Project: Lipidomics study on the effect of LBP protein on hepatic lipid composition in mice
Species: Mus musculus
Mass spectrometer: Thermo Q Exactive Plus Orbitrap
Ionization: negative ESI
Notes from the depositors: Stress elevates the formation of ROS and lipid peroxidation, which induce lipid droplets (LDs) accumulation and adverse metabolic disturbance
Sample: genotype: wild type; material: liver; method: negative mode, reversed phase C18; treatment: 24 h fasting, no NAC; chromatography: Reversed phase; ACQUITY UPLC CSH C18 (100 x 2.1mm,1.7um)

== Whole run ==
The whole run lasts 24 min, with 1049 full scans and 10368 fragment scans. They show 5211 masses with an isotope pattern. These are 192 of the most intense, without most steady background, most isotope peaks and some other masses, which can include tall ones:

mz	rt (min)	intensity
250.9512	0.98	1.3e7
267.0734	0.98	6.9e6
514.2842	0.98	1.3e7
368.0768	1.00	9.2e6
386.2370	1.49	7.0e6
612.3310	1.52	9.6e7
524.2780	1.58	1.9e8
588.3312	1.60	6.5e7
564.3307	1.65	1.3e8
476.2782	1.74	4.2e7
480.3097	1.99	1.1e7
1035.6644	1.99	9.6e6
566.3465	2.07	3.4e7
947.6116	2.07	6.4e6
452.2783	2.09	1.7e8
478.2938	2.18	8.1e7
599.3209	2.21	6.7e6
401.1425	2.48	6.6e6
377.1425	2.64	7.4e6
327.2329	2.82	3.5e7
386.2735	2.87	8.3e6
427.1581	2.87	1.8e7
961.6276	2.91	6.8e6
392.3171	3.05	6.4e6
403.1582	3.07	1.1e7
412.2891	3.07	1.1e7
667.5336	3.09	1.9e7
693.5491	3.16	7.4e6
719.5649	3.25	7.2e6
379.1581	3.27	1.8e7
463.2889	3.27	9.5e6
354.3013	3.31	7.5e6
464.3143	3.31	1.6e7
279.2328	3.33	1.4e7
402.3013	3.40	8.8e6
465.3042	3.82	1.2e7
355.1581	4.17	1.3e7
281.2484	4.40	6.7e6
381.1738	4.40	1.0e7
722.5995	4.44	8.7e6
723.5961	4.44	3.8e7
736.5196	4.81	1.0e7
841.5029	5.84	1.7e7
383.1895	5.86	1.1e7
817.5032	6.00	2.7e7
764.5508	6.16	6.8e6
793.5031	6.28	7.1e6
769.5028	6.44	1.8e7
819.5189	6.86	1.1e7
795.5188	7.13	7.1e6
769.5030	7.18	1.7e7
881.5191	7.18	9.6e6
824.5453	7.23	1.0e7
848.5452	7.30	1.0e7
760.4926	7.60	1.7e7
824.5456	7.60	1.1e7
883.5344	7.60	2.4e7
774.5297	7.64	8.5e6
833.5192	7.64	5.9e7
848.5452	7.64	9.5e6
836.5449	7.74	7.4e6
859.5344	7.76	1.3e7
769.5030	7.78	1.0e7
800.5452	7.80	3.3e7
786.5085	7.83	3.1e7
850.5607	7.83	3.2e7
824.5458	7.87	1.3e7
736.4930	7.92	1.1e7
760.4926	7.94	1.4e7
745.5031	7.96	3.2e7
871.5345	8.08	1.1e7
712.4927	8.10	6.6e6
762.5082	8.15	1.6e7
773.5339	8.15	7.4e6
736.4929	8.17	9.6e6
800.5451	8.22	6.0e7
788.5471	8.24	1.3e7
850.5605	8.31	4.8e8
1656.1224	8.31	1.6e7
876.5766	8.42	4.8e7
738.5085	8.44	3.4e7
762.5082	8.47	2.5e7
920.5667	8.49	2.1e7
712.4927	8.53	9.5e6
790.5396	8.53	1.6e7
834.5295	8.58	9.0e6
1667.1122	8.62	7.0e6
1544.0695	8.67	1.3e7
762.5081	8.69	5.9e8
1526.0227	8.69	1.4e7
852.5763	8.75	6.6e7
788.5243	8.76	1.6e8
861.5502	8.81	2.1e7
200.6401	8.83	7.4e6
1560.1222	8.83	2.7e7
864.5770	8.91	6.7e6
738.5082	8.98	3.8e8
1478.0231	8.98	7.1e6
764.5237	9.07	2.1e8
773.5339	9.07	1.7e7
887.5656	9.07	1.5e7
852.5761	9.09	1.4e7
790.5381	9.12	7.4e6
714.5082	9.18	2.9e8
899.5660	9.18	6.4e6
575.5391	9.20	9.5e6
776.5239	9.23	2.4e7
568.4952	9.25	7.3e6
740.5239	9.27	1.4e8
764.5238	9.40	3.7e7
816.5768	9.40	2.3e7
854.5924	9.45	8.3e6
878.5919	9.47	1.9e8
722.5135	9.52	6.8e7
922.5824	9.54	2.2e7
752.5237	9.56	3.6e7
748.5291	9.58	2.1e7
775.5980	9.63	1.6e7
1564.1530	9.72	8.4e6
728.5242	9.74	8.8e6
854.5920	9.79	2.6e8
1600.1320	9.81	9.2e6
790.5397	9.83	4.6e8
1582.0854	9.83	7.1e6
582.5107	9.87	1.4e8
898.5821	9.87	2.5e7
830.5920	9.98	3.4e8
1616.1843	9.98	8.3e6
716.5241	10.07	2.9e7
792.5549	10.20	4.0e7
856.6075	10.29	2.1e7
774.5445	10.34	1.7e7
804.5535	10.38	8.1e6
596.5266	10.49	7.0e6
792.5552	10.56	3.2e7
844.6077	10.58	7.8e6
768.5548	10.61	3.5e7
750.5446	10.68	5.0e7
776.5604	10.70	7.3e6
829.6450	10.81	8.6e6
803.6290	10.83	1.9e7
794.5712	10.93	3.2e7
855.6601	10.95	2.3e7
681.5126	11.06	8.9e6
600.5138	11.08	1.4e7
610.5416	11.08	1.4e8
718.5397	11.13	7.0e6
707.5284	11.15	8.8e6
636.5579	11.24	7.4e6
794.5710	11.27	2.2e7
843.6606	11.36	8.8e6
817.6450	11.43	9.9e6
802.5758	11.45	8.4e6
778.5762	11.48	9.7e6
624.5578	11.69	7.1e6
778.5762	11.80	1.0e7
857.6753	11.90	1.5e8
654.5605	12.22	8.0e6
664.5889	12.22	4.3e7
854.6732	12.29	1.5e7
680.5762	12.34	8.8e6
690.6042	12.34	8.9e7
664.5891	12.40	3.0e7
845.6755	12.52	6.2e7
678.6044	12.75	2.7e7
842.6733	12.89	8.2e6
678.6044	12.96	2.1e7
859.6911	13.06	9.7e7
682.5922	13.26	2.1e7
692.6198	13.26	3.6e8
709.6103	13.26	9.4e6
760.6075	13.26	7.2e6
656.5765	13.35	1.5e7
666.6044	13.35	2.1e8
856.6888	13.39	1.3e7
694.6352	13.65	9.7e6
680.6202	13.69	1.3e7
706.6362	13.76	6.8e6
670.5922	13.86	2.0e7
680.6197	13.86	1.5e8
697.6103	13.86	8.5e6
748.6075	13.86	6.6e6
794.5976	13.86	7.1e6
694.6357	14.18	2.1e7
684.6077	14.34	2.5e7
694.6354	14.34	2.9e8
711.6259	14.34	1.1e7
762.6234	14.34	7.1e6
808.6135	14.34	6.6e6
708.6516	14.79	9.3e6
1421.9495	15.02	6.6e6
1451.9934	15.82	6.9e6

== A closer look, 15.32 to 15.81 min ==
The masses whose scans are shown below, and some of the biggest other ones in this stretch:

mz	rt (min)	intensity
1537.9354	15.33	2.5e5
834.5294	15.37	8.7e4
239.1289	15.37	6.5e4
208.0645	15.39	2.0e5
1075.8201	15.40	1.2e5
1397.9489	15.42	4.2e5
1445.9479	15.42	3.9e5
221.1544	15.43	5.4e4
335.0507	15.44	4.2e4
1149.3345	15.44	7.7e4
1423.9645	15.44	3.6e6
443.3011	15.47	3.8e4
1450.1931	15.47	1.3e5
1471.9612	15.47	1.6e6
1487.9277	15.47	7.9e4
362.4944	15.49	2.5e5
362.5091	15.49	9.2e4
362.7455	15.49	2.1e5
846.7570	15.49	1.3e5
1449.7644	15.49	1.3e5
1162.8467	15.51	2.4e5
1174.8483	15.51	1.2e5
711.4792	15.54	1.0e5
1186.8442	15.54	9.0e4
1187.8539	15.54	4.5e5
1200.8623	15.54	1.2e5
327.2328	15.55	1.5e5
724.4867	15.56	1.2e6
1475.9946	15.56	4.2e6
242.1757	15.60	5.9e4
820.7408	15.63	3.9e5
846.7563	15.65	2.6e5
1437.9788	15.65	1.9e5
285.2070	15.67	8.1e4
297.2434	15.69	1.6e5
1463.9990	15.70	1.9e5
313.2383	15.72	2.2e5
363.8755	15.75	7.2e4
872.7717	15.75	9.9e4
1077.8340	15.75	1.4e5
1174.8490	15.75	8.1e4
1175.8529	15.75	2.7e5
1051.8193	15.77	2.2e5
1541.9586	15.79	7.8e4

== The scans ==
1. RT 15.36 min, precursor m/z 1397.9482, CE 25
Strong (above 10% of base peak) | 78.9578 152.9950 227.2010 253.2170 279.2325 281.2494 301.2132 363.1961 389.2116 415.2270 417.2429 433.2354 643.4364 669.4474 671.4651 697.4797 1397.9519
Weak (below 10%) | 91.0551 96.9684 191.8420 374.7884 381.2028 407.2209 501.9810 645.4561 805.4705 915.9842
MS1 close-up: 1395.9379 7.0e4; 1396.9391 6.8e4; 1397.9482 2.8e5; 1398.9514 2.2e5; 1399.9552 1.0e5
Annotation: A weak lead: CL 68:5, C77H140O17P2, [M-H]-.
Peaks: 1397.9519 C77H139O17P2- (precursor) | 915.9842 C63H127O2- | 433.2354 C21H38O7P- | 417.2429 C28H33O3- | 415.2270 C28H31O3- | 407.2209 C19H36O7P- | 389.2116 C26H29O3- | 363.1961 C24H27O3- | 279.2325 C18H31O2- | 253.2170 C16H29O2- | 227.2010 C14H27O2- | 152.9950 C3H6O5P- | 91.0551 C7H7-

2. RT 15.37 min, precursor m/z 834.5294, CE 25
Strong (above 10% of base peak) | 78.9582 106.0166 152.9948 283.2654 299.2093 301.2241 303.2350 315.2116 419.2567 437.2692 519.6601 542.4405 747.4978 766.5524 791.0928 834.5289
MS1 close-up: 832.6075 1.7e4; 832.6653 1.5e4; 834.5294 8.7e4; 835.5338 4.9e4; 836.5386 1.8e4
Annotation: Composition C46H77NO10P-; not identified further. Class: Glycerophospholipids. A better scan would help confirm this.
Peaks: 834.5289 C46H77NO10P- (precursor) | 747.4978 C43H72O8P- | 542.4405 C31H60NO6- | 437.2692 C28H37O4- | 419.2567 C21H40O6P- | 315.2116 C24H27- | 152.9948 C3H6O5P- | 78.9582 O3P-

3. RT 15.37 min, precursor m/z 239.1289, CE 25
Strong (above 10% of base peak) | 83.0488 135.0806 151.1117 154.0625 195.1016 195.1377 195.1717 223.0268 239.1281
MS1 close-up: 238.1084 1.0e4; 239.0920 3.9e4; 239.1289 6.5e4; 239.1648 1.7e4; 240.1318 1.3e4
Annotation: Best ion formula, uncertain: C13H19O4-. A better scan would help confirm this.

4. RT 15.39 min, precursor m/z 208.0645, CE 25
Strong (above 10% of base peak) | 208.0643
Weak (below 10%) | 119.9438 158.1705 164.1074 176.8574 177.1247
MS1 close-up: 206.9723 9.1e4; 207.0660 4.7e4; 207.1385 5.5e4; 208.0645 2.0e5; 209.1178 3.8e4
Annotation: Best ion formula, uncertain: C7H14NO4S-. A better scan would help confirm this.

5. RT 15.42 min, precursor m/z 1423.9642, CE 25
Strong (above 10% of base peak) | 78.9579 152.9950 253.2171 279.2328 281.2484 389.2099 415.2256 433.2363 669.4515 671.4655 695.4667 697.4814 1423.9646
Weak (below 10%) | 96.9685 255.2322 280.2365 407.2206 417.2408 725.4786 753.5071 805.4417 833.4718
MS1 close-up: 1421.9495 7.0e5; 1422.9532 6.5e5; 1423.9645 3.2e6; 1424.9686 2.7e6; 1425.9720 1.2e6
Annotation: Best ion formula, uncertain: C79H141O17P2-.
Peaks: 1423.9646 C79H141O17P2- (precursor) | 433.2363 C21H38O7P- | 417.2408 C21H38O6P- | 415.2256 C21H36O6P- | 407.2206 C19H36O7P- | 389.2099 C19H34O6P- | 281.2484 C18H33O2- | 279.2328 C18H31O2- | 253.2171 C16H29O2- | 152.9950 C3H6O5P-

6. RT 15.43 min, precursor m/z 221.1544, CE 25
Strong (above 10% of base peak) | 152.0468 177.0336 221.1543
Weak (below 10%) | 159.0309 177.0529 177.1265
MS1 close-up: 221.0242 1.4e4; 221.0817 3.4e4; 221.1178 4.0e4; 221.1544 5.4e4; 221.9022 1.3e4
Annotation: Composition C14H21O2-; not identified further. Possibly formed in the source. The spectrum may be mixed.

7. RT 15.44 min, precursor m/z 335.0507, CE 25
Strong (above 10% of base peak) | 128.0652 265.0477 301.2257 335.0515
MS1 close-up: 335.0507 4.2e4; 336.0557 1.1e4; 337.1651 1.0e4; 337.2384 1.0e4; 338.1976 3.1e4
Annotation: Best ion formula, uncertain: C15H9F6O2-.
Peaks: 335.0515 C15H9F6O2- (precursor) | 265.0477 C14H8F3O2-
Chance of each structure for C15H10F6O2 [M-H]-: Bisphenol AF, Oc1ccc(C(c2ccc(O)cc2)(C(F)(F)F)C(F)(F)F)cc1 (0.48) | other (0.52)

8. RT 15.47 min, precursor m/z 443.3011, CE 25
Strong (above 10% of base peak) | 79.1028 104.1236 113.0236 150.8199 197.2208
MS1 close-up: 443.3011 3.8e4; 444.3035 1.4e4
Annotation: Best ion formula, uncertain: C24H43O7-. A better scan would help confirm this. Much of the strong signal is not assigned to this ion.

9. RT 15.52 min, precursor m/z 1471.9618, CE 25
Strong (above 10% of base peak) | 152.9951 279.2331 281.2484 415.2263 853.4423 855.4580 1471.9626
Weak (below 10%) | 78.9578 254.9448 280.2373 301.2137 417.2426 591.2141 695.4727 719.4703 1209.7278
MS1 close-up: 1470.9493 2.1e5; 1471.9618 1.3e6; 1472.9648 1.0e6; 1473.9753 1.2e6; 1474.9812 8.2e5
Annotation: Best ion formula, uncertain: C83H141O17P2-. A better scan would help confirm this.
Peaks: 1471.9626 C83H141O17P2- (precursor) | 281.2484 C18H33O2- | 279.2331 C18H31O2- | 152.9951 C3H6O5P-

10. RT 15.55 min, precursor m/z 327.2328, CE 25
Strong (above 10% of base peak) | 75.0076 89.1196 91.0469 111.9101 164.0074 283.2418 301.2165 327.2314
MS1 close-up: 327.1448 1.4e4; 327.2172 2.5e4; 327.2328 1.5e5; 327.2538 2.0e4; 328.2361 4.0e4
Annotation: Best ion formula, uncertain: C22H31O2-. A better scan would help confirm this.

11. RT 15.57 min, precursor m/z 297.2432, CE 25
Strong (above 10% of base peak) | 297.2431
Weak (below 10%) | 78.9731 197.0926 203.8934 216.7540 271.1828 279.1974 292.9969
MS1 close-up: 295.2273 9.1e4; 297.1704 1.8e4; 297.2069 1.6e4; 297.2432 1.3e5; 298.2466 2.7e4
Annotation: Best ion formula, uncertain: C18H33O3-. A better scan would help confirm this.

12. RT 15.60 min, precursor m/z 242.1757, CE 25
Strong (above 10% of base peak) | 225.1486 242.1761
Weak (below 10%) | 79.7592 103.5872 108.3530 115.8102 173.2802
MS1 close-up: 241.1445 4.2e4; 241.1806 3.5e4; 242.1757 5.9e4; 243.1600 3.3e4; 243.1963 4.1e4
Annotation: Best ion formula, uncertain: C13H24NO3-. A better scan would help confirm this.

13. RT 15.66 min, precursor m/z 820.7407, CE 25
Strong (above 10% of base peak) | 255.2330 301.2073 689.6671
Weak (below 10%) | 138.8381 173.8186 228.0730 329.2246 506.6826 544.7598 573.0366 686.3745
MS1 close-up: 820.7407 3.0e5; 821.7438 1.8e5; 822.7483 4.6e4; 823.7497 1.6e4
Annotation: Best ion formula, uncertain: C51H98NO6-. Class: Fatty Acyls.
Peaks: 255.2330 C16H31O2-

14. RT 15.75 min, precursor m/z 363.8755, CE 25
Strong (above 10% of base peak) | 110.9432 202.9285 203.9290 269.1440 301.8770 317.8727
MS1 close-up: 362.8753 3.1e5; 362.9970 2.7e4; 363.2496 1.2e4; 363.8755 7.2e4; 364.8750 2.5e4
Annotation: Reads as inorganic or metal-containing ion.

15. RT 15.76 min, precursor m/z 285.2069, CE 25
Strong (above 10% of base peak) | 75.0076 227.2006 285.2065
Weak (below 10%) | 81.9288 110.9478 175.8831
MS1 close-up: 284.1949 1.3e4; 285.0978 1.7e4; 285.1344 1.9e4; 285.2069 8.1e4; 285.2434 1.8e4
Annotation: Best ion formula, uncertain: C16H29O4-.

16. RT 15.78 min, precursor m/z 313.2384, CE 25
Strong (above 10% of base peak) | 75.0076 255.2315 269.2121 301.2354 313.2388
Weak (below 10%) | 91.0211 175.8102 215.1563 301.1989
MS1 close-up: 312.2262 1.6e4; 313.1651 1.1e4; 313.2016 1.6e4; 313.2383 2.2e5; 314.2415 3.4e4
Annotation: Ion C18H33O4-, likely [M-H]- of C18H34O4; structure open.

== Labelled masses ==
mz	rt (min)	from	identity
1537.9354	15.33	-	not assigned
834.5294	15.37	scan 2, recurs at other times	probably C46H77NO10P- (perhaps background, or a peak's tail)
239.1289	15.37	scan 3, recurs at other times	tentatively C13H19O4- (perhaps background, or a peak's tail)
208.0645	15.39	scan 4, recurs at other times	tentatively C7H14NO4S- (perhaps background, or a peak's tail)
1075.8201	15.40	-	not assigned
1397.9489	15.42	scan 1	tentatively CL 68:5, C77H140O17P2 [M-H]-
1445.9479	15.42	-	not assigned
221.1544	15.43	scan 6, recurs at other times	probably C14H21O2- (the spectrum may be mixed) (perhaps background, or a peak's tail)
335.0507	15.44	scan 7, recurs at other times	tentatively C15H9F6O2- (perhaps background, or a peak's tail)
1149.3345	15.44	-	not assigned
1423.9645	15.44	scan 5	tentatively C79H141O17P2-
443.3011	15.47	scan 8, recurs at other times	tentatively C24H43O7- (the spectrum may be mixed) (perhaps background, or a peak's tail)
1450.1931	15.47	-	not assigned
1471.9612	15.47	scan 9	tentatively C83H141O17P2-
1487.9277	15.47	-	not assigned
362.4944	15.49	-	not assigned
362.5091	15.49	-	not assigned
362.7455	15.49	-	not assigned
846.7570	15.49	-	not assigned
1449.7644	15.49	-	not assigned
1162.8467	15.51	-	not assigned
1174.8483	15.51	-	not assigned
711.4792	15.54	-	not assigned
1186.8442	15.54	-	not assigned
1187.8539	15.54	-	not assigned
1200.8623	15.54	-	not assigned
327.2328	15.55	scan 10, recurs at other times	tentatively C22H31O2- (perhaps background, or a peak's tail)
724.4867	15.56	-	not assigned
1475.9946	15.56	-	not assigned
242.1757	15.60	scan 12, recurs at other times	tentatively C13H24NO3- (perhaps background, or a peak's tail)
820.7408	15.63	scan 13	tentatively C51H98NO6-
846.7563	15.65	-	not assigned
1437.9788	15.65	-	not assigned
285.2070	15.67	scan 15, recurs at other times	tentatively C16H29O4- (perhaps background, or a peak's tail)
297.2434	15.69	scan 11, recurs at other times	tentatively C18H33O3- (perhaps background, or a peak's tail)
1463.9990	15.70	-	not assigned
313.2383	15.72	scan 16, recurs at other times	probably C18H34O4 [M-H]- (perhaps background, or a peak's tail)
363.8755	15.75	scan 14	probably an inorganic or metal-containing ion
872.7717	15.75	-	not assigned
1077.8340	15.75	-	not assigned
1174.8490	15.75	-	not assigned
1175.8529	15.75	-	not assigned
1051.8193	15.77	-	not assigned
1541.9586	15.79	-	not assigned